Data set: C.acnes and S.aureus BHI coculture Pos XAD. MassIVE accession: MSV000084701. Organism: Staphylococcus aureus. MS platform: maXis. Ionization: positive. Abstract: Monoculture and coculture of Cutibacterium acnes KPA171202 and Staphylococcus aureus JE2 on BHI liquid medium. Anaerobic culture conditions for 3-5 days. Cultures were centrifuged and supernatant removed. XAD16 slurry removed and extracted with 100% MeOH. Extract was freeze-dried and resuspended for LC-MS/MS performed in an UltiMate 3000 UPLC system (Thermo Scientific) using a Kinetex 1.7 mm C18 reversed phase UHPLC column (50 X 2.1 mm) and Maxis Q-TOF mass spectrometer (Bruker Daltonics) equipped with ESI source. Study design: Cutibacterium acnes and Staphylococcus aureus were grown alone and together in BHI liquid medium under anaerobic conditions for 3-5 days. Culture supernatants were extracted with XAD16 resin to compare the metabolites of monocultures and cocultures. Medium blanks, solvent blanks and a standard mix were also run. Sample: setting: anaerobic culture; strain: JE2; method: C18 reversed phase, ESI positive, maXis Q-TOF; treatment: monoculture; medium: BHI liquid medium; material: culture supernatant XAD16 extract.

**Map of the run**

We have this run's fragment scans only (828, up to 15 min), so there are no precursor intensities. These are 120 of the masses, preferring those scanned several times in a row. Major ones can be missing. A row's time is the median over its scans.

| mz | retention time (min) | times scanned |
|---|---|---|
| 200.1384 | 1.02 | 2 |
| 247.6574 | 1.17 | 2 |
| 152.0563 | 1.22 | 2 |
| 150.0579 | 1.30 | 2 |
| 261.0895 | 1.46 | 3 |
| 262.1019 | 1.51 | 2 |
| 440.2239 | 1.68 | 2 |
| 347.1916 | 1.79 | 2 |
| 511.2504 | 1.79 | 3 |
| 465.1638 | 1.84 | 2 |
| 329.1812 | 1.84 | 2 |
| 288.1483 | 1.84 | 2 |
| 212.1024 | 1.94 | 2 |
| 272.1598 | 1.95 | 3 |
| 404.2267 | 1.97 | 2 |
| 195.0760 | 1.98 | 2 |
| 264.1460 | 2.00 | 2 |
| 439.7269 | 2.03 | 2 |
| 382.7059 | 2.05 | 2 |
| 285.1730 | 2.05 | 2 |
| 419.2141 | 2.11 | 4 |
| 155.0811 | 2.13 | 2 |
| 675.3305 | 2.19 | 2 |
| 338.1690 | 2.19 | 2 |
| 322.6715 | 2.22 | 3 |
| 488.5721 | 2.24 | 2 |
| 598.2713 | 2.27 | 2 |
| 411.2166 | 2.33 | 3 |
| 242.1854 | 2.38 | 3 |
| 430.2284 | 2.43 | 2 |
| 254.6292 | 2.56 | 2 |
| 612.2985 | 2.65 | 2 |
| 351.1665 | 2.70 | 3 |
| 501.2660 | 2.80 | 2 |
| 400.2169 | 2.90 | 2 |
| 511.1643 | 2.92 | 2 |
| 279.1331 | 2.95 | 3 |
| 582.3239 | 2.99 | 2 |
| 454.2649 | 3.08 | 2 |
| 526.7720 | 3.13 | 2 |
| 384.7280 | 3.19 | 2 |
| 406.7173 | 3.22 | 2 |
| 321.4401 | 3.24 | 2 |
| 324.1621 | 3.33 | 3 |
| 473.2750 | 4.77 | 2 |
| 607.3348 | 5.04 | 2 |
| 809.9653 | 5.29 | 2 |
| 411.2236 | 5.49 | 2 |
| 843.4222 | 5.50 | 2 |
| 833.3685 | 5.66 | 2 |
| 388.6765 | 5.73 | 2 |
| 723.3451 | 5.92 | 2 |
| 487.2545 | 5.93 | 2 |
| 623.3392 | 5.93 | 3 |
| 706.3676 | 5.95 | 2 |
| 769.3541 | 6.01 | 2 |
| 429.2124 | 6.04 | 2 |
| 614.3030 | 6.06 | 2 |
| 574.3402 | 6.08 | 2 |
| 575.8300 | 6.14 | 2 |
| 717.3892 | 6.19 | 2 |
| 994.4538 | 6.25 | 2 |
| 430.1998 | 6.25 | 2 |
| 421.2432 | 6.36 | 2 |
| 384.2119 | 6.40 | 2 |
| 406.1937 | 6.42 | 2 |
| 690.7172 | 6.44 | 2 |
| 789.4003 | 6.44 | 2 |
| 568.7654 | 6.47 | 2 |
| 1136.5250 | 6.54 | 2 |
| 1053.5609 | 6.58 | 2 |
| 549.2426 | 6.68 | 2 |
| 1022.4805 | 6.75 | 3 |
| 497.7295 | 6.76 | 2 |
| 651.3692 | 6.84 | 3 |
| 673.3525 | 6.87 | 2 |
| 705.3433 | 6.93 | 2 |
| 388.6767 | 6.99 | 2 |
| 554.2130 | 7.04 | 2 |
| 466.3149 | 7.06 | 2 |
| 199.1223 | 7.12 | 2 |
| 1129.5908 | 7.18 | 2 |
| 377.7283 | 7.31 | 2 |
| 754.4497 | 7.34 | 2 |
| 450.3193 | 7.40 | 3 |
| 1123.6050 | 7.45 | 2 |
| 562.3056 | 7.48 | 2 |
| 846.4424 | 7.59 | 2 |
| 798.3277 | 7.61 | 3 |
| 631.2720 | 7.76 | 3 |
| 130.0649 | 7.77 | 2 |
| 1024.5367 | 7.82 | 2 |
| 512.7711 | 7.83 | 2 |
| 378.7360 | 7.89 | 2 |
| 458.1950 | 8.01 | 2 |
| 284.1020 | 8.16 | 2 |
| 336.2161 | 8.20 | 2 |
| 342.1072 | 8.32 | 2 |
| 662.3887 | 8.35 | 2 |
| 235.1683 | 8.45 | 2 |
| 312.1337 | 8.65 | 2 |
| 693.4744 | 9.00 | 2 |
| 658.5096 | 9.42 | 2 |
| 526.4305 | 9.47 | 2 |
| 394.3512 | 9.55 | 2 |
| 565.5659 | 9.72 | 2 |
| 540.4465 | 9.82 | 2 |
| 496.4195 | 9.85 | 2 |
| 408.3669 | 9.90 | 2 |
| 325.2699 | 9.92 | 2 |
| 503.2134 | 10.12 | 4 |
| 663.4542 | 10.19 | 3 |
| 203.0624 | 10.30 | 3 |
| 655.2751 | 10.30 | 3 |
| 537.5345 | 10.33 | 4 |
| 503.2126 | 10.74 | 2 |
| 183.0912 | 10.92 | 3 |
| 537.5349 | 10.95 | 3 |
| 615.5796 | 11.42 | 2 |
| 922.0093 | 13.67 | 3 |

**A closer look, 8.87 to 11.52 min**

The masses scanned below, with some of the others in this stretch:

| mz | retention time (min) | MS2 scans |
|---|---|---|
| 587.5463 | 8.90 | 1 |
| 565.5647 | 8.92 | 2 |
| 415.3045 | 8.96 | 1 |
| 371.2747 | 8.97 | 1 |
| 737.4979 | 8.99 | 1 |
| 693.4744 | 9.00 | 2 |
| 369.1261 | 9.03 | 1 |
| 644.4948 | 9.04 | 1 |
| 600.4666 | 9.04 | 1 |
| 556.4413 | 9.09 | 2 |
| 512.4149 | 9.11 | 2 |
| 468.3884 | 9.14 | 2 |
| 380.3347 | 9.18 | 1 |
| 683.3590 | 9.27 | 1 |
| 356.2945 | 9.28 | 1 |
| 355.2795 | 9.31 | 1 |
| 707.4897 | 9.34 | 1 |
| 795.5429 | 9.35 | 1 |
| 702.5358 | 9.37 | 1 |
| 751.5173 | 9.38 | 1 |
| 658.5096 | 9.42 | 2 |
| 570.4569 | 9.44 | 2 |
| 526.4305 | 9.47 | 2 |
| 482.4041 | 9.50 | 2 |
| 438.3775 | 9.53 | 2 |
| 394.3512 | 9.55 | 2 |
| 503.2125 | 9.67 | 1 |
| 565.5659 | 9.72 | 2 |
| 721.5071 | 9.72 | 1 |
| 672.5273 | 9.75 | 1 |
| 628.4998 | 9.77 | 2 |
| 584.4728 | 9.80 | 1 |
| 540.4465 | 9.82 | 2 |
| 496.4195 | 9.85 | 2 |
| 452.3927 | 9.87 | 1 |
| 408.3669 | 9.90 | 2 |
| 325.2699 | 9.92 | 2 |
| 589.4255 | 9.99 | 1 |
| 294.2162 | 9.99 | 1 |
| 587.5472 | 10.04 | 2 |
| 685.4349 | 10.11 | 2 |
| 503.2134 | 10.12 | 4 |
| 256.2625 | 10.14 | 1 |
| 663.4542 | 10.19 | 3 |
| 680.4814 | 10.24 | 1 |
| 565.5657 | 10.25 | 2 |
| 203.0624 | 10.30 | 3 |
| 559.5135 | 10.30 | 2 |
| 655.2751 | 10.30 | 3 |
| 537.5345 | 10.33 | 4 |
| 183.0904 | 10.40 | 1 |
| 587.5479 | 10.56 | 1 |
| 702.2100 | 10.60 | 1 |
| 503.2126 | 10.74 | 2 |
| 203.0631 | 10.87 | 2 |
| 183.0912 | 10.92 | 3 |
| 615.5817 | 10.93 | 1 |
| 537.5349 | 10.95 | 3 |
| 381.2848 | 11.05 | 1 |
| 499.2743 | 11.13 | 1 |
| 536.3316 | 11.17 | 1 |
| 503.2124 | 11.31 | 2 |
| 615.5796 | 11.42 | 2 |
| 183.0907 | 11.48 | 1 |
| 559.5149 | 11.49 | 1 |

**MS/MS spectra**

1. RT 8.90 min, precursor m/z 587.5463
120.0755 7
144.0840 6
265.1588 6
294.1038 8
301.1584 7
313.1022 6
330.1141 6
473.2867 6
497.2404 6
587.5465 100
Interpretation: Ion formula probably C36H72N2NaO2+. Another ion of the same compound would help confirm this.

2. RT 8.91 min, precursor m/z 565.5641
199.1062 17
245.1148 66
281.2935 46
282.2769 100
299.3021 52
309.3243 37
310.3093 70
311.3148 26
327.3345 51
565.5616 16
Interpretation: Ion formula probably C36H73N2O2+.

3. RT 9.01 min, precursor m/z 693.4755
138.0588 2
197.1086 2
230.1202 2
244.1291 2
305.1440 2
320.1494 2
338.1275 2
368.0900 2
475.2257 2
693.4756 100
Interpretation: Ion formula probably C34H70NaO12+. Another ion of the same compound would help confirm this.

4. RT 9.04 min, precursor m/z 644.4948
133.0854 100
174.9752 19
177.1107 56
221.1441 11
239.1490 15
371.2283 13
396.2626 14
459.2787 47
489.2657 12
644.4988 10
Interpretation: Ion C32H70NO11+, likely [M+NH4]+ of C32H66O11; structure open. Estimated probability 0.86. Likely class: Organooxygen compounds. A better scan would help confirm this.
Assigned peaks: 133.0854: C6H13O3+ | 239.1490: C10H23O6+ | 371.2283: C16H35O9+ | 459.2787: C20H43O11+ | 644.4988: C32H70NO11+ precursor
Chance of each structure for C32H66O11 [M+NH4]+: CCCCCCCCCCCCOCCOCCOCCOCCOCCOCCOCCOCCOCCOCCO (0.17) | CCCCCCCCCCC(C)OCCOCCOCCOCCOCCOCCOCCOCCOCCOCCO (in silico) (0.03) | none of these (0.80)

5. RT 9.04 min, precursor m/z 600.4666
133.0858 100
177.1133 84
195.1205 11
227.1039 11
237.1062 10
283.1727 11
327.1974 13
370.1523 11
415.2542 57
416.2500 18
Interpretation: [M+NH4]+ of C30H62O10; a weak lead is Polidocanol, CCCCCCCCCCCCOCCOCCOCCOCCOCCOCCOCCOCCOCCO or something close to it.

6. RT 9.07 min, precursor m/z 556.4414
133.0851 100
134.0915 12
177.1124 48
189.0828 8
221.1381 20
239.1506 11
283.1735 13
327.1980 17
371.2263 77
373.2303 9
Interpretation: Ion C28H62NO9+, likely [M+NH4]+ of C28H58O9; structure open. Estimated probability 0.83. Likely class: Organooxygen compounds. A better scan would help confirm this.
Assigned peaks: 133.0851: C6H13O3+ | 177.1124: C8H17O4+ | 221.1381: C10H21O5+ | 239.1506: C13H21NO3+• | 283.1735: C12H27O7+ | 371.2263: C16H35O9+
Chance of each structure for C28H58O9 [M+NH4]+: Octaethylene glycol monododecyl ether, CCCCCCCCCCCCOCCOCCOCCOCCOCCOCCOCCOCCO (0.38) | none of these (0.62)

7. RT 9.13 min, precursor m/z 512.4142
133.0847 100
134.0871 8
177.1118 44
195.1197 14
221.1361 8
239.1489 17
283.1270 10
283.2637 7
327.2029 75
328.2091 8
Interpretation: Ion formula probably C26H58NO8+. A better scan would help confirm this. Estimated probability 0.79.
Assigned peaks: 133.0847: C6H13O3+ | 177.1118: C8H17O4+ | 239.1489: C10H23O6+
Chance of each structure for C26H54O8 [M+NH4]+: Dodecylheptaglycol, CCCCCCCCCCCCOCCOCCOCCOCCOCCOCCOCCO (0.28) | none of these (0.72)

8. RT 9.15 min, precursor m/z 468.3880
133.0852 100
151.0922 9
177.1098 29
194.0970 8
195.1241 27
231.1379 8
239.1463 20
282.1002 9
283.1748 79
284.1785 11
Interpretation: Ion formula probably C24H54NO7+. A better scan would help confirm this. Estimated probability 0.73.
Assigned peaks: 195.1241: C11H17NO2+• | 283.1748: C12H27O7+

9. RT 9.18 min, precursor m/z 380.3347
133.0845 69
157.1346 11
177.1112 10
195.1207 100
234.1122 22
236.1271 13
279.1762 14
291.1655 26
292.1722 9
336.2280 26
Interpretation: Ion formula probably C20H46NO5+. Much of the strong signal is not assigned to this ion.

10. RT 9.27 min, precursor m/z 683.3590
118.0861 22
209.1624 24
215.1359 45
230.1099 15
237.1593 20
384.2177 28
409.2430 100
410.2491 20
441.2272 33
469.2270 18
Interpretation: Small ions: 118.0861 C5H12NO2+.

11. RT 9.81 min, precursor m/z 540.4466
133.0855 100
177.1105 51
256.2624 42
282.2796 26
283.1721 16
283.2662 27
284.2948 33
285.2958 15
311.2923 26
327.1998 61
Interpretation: Ion formula probably C28H62NO8+. Estimated probability 0.58.
Assigned peaks: 256.2624: C16H34NO+ | 282.2796: C18H36NO+ | 284.2948: C18H38NO+ | 327.1998: C14H31O8+

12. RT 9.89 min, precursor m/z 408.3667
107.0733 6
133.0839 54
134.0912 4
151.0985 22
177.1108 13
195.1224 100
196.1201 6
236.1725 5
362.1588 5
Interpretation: Ion C22H50NO5+, likely [M+NH4]+ of C22H46O5; structure open. Estimated probability 0.77. Likely class: Organooxygen compounds. A better scan would help confirm this.
Assigned peaks: 195.1224: C8H19O5+
Chance of each structure for C22H46O5 [M+NH4]+: 2-[2-[2-(2-tetradecoxyethoxy)ethoxy]ethoxy]ethanol, CCCCCCCCCCCCCCOCCOCCOCCOCCO (0.31) | CCCCCCCCCCCCC(C)OCCOCCOCCOCCO (in silico) (0.03) | none of these (0.66)

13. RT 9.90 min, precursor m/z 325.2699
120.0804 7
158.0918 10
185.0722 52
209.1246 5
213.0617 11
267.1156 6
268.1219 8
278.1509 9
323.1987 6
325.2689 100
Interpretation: Small ions: 120.0804 C8H10N+.

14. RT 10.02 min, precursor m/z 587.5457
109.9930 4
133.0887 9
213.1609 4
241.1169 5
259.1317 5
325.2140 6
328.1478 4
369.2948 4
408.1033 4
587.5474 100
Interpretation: Composition C36H72N2NaO2+; not identified further. Another ion of the same compound would help confirm this.

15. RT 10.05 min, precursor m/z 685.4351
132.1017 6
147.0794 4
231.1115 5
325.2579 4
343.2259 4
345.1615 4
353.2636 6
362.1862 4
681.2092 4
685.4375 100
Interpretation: Ion formula probably C42H63NaO4P+. Another ion of the same compound would help confirm this.

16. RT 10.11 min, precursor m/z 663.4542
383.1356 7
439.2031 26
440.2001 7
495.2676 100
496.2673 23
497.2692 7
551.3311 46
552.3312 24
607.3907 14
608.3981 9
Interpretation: Ion formula probably C42H64O4P+. A better scan would help confirm this.

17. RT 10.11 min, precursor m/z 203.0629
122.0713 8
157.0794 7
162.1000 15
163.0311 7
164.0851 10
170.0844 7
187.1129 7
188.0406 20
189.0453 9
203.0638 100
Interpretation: Ion formula probably C11H11N2S+. A better scan would help confirm this.

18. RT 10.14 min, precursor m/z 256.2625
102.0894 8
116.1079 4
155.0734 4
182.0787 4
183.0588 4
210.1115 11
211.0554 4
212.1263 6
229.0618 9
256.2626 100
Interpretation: Ion formula probably C16H34NO+.

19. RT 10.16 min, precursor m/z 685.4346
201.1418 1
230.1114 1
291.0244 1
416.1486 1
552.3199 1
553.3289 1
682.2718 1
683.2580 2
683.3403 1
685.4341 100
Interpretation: Ion formula probably C42H63NaO4P+. Another ion of the same compound would help confirm this.

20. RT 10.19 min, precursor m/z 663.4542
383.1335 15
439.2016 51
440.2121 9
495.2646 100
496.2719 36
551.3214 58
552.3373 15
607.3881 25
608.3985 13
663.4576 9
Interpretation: [M+H]+ of C42H63O4P, probably Tris(2,4-di-tert-butylphenyl)phosphate, CC(C)(C)c1ccc(OP(=O)(Oc2ccc(C(C)(C)C)cc2C(C)(C)C)Oc2ccc(C(C)(C)C)cc2C(C)(C)C)c(C(C)(C)C)c1. Estimated probability 0.82. Likely class: Organic phosphoric acids and derivatives.
Assigned peaks: 439.2016: C26H32O4P+ | 495.2646: C30H40O4P+ | 496.2719: C30H41O4P+• | 552.3373: C34H49O4P+• | 607.3881: C38H56O4P+ (loss of C4H8) | 608.3985: C38H57O4P+• | 663.4576: C42H64O4P+ precursor
Chance of each structure for C42H63O4P [M+H]+: Tris(2,4-di-tert-butylphenyl)phosphate, CC(C)(C)c1ccc(OP(=O)(Oc2ccc(C(C)(C)C)cc2C(C)(C)C)Oc2ccc(C(C)(C)C)cc2C(C)(C)C)c(C(C)(C)C)c1 (0.82) | none of these (0.18)

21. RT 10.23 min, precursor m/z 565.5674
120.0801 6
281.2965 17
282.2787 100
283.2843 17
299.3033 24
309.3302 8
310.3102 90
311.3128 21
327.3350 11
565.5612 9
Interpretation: [M+H]+ of C36H72N2O2; probably N-[2-(hexadecanoylamino)ethyl]octadecanamide, CCCCCCCCCCCCCCCCCC(=O)NCCNC(=O)CCCCCCCCCCCCCCC or a near isomer. Estimated probability 0.71. Likely class: Fatty Acyls. A better scan would help confirm this.
Assigned peaks: 120.0801: C8H10N+ | 282.2787: C18H36NO+ | 310.3102: C20H40NO+ | 327.3350: C20H43N2O+ | 565.5612: C36H73N2O2+ precursor

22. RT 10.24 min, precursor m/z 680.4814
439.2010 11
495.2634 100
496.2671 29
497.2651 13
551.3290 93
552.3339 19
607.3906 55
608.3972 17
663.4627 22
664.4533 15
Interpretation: Comes out with scan 20, and the two masses fit one molecule, C42H63O4P, as [M+H]+ there and [M+NH4]+ here. [M+NH4]+ of C42H63O4P, probably Tris(2,4-di-tert-butylphenyl)phosphate, CC(C)(C)c1ccc(OP(=O)(Oc2ccc(C(C)(C)C)cc2C(C)(C)C)Oc2ccc(C(C)(C)C)cc2C(C)(C)C)c(C(C)(C)C)c1. Estimated probability 0.78. Likely class: Organic phosphoric acids and derivatives.
Assigned peaks: 439.2010: C26H32O4P+ | 495.2634: C30H40O4P+ | 551.3290: C34H48O4P+ | 607.3906: C38H56O4P+ (loss of C4H11N) | 608.3972: C38H57O4P+•
Chance of each structure for C42H63O4P [M+NH4]+: Tris(2,4-di-tert-butylphenyl)phosphate, CC(C)(C)c1ccc(OP(=O)(Oc2ccc(C(C)(C)C)cc2C(C)(C)C)Oc2ccc(C(C)(C)C)cc2C(C)(C)C)c(C(C)(C)C)c1 (0.78) | none of these (0.22)

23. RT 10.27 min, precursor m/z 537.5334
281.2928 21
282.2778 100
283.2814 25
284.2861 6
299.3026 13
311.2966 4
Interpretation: [M+H]+ of C34H68N2O2; a weak lead is N-[2-(hexadecanoylamino)ethyl]hexadecanamide, CCCCCCCCCCCCCCCC(=O)NCCNC(=O)CCCCCCCCCCCCCCC or something close to it. A better scan would help confirm this. Estimated probability 0.70.
Assigned peaks: 282.2778: C18H36NO+

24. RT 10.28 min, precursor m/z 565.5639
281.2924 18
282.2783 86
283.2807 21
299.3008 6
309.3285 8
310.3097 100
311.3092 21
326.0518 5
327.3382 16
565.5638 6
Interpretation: [M+H]+ of C36H72N2O2; probably N-[2-(hexadecanoylamino)ethyl]octadecanamide, CCCCCCCCCCCCCCCCCC(=O)NCCNC(=O)CCCCCCCCCCCCCCC or a near isomer. Estimated probability 0.74. Likely class: Fatty Acyls. A better scan would help confirm this.
Assigned peaks: 282.2783: C18H36NO+ | 310.3097: C20H40NO+ | 565.5638: C36H73N2O2+ precursor

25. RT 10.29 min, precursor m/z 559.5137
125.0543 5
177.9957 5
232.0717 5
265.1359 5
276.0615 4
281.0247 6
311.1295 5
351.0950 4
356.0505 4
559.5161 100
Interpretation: Ion formula probably C34H68N2NaO2+. Another ion of the same compound would help confirm this.

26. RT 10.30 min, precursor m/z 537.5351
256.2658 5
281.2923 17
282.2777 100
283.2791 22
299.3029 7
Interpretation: [M+H]+ of C34H68N2O2; a weak lead is N-[2-(hexadecanoylamino)ethyl]hexadecanamide, CCCCCCCCCCCCCCCC(=O)NCCNC(=O)CCCCCCCCCCCCCCC or something close to it. A better scan would help confirm this. Estimated probability 0.69.
Assigned peaks: 282.2777: C18H36NO+

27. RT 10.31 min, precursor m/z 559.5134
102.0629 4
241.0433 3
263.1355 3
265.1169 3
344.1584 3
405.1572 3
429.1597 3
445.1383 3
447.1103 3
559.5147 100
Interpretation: Composition C34H68N2NaO2+; not identified further. Another ion of the same compound would help confirm this.

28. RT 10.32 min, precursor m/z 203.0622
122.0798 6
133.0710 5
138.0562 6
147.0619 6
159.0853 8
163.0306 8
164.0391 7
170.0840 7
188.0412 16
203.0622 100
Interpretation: Composition C11H11N2S+; not identified further. A better scan would help confirm this.

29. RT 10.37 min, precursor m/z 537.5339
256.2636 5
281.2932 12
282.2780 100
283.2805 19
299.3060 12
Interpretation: [M+H]+ of C34H68N2O2; a weak lead is N-[2-(hexadecanoylamino)ethyl]hexadecanamide, CCCCCCCCCCCCCCCC(=O)NCCNC(=O)CCCCCCCCCCCCCCC or something close to it. Estimated probability 0.68. Likely class: Fatty Acyls.
Assigned peaks: 256.2636: C16H34NO+ | 282.2780: C18H36NO+ | 299.3060: C18H39N2O+

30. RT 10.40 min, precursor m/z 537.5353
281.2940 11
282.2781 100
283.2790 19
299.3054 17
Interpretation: [M+H]+ of C34H68N2O2; a weak lead is N-[2-(hexadecanoylamino)ethyl]hexadecanamide, CCCCCCCCCCCCCCCC(=O)NCCNC(=O)CCCCCCCCCCCCCCC or something close to it. Estimated probability 0.68. Likely class: Fatty Acyls.
Assigned peaks: 281.2940: C18H37N2+ | 282.2781: C18H36NO+ | 299.3054: C18H39N2O+

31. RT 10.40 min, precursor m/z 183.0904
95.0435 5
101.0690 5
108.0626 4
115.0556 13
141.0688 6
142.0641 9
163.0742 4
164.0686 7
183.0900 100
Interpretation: Composition C12H11N2+; not identified further. A better scan would help confirm this.

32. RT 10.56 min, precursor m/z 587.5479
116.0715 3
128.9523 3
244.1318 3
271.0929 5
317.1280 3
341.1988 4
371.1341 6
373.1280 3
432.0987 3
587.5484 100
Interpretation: Ion formula probably C36H72N2NaO2+. Another ion of the same compound would help confirm this.

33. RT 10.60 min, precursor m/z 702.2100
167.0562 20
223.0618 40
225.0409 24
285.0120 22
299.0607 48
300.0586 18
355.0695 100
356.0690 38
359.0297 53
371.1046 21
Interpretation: Likely siloxane background ion. Estimated probability 0.95.

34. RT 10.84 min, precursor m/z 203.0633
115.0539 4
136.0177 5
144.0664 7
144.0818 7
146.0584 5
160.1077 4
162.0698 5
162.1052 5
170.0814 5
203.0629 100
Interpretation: Composition C11H11N2S+; not identified further. A better scan would help confirm this.

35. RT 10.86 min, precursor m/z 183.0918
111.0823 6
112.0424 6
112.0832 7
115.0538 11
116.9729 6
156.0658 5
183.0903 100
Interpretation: Composition C12H11N2+; not identified further. A better scan would help confirm this.

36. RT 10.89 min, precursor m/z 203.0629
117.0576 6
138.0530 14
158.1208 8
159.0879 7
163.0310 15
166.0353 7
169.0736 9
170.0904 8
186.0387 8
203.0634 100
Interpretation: Ion formula probably C11H11N2S+. A better scan would help confirm this.

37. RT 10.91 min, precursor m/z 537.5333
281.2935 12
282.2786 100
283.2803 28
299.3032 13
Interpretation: [M+H]+ of C34H68N2O2; a weak lead is N-[2-(hexadecanoylamino)ethyl]hexadecanamide, CCCCCCCCCCCCCCCC(=O)NCCNC(=O)CCCCCCCCCCCCCCC or something close to it. Estimated probability 0.63. Likely class: Fatty Acyls. A better scan would help confirm this.
Assigned peaks: 281.2935: C18H37N2+ | 282.2786: C18H36NO+

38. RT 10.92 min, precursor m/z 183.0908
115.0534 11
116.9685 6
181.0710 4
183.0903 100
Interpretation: [M+H]+ of C12H10N2; a weak lead is Harman, Cc1nccc2c1[nH]c1ccccc12 or something close to it. Estimated probability 0.52.
Assigned peaks: 115.0534: C9H7+ (loss of C3H4N2) | 183.0903: C12H11N2+ precursor
Chance of each structure for C12H10N2 [M+H]+: Harman, Cc1nccc2c1[nH]c1ccccc12 (0.48) | 1,10-dihydro-1,10-phenanthroline, C1=CNc2c3c(ccc2=C1)=CC=CN3 (0.09) | 2H-azepino[1,2-a]benzimidazole, C1=CC=c2nc3c(n2C=C1)=CCC=C3 (0.06) | none of these (0.37)

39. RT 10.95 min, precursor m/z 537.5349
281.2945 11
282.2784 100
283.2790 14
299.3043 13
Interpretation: Candidate ion formulas, none certain: C34H69N2O2+, score 0.31.

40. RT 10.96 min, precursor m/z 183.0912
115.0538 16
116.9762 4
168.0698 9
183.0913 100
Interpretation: [M+H]+ of C12H10N2; a weak lead is Harman, Cc1nccc2c1[nH]c1ccccc12 or something close to it. Estimated probability 0.52.
Assigned peaks: 115.0538: C9H7+ (loss of C3H4N2) | 183.0913: C12H11N2+ precursor
Chance of each structure for C12H10N2 [M+H]+: Harman, Cc1nccc2c1[nH]c1ccccc12 (0.48) | 9-methyl-9h-pyrido[3,4-b]indole, Cn1c2ccccc2c2ccncc21 (0.11) | Marinoquinoline A, Cc1nc2ccccc2c2cc[nH]c12 (0.06) | none of these (0.35)

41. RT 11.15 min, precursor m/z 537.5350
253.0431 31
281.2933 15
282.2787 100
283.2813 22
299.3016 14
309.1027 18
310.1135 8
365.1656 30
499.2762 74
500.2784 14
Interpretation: [M+H]+ of C34H68N2O2; probably N-[2-(hexadecanoylamino)ethyl]hexadecanamide, CCCCCCCCCCCCCCCC(=O)NCCNC(=O)CCCCCCCCCCCCCCC or a near isomer. Much of the strong signal is not assigned to this ion.

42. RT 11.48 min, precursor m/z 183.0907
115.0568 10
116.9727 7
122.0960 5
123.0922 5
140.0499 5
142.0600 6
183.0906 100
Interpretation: Composition C12H11N2+; not identified further.

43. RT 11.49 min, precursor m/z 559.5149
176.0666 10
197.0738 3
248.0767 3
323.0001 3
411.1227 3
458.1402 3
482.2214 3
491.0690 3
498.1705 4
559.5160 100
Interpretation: Composition C34H68N2NaO2+; not identified further. Another ion of the same compound would help confirm this.

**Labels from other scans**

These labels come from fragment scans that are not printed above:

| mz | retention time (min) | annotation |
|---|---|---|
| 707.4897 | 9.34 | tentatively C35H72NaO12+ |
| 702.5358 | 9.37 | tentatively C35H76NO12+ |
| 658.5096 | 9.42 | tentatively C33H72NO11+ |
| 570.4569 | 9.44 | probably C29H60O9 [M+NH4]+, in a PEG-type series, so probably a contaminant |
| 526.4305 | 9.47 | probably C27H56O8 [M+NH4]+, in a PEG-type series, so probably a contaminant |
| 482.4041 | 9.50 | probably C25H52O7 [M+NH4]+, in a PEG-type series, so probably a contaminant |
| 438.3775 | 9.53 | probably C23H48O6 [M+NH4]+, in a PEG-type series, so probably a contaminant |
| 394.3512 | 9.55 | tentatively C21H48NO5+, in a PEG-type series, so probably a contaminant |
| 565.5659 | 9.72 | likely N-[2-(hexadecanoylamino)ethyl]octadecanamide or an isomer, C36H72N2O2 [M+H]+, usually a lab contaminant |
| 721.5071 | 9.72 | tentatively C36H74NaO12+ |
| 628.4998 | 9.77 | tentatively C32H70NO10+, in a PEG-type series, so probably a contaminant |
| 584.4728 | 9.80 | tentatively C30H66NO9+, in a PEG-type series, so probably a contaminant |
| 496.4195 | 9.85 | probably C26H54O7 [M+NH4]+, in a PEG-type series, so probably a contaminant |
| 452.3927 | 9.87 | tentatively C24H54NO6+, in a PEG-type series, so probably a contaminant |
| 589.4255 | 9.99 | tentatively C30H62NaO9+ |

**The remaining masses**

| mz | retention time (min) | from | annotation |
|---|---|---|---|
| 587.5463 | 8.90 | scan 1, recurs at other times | tentatively C36H72N2NaO2+ (perhaps background, or a peak's tail) |
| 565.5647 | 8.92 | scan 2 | tentatively C36H73N2O2+ |
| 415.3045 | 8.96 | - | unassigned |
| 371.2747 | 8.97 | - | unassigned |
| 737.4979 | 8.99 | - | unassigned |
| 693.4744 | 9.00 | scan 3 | tentatively C34H70NaO12+ |
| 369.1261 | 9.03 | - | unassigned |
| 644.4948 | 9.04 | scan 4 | probably C32H66O11 [M+NH4]+, in a PEG-type series, so probably a contaminant |
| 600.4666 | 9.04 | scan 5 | tentatively Polidocanol or an isomer, C30H62O10 [M+NH4]+, usually a lab contaminant |
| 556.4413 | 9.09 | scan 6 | probably C28H58O9 [M+NH4]+, in a PEG-type series, so probably a contaminant |
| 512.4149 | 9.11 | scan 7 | tentatively C26H58NO8+, in a PEG-type series, so probably a contaminant |
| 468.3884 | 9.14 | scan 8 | tentatively C24H54NO7+, in a PEG-type series, so probably a contaminant |
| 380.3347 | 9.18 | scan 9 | tentatively C20H46NO5+ (the spectrum may be mixed) |
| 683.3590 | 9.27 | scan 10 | unassigned |
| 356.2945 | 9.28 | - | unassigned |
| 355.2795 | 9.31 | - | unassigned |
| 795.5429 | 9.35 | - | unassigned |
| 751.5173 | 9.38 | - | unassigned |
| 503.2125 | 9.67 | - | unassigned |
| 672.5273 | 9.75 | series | likely an ethoxylated polymer, in a series 44.026 Da apart in neutral mass |
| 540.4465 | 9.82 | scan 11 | tentatively C28H62NO8+, in a PEG-type series, so probably a contaminant |
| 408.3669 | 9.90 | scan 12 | probably C22H46O5 [M+NH4]+, in a PEG-type series, so probably a contaminant |
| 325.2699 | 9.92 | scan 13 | unassigned |
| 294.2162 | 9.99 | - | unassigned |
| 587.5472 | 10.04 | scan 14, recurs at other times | probably C36H72N2NaO2+ (perhaps background, or a peak's tail) |
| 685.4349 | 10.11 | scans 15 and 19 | tentatively C42H63NaO4P+ |
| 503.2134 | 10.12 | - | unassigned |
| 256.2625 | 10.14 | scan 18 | tentatively C16H34NO+ |
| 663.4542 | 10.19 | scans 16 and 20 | likely Tris(2,4-di-tert-butylphenyl)phosphate, C42H63O4P [M+H]+, usually a lab contaminant |
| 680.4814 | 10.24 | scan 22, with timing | probably [M+NH4]+ of the molecule that gives 663.4542 (likely Tris(2,4-di-tert-butylphenyl)phosphate), usually a lab contaminant |
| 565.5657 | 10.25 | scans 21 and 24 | likely N-[2-(hexadecanoylamino)ethyl]octadecanamide or an isomer, C36H72N2O2 [M+H]+, usually a lab contaminant |
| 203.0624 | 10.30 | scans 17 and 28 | tentatively C11H11N2S+ |
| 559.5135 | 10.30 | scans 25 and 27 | tentatively C34H68N2NaO2+ |
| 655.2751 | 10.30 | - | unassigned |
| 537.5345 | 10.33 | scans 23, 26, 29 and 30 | tentatively N-[2-(hexadecanoylamino)ethyl]hexadecanamide or an isomer, C34H68N2O2 [M+H]+, usually a lab contaminant |
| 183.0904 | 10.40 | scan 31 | probably C12H11N2+ |
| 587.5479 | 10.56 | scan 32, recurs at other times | tentatively C36H72N2NaO2+ (perhaps background, or a peak's tail) |
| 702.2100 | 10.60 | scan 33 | probably a siloxane background ion |
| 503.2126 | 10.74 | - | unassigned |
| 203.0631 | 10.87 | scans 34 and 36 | probably C11H11N2S+ |
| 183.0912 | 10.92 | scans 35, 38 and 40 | tentatively Harman or an isomer, C12H10N2 [M+H]+ |
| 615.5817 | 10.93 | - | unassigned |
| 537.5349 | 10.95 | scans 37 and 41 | likely N-[2-(hexadecanoylamino)ethyl]hexadecanamide or an isomer, C34H68N2O2 [M+H]+ (the spectrum may be mixed), usually a lab contaminant |
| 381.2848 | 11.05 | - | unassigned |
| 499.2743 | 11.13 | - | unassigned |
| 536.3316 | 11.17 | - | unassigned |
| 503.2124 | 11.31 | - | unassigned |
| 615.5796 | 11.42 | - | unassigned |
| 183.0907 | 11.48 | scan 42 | probably C12H11N2+ |
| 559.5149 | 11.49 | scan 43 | probably C34H68N2NaO2+ |

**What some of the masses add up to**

- At 10.19 min, 2 masses probably come from one molecule, likely Tris(2,4-di-tert-butylphenyl)phosphate (C42H63O4P), usually a lab contaminant: 663.4542 [M+H]+ and 680.4814 [M+NH4]+.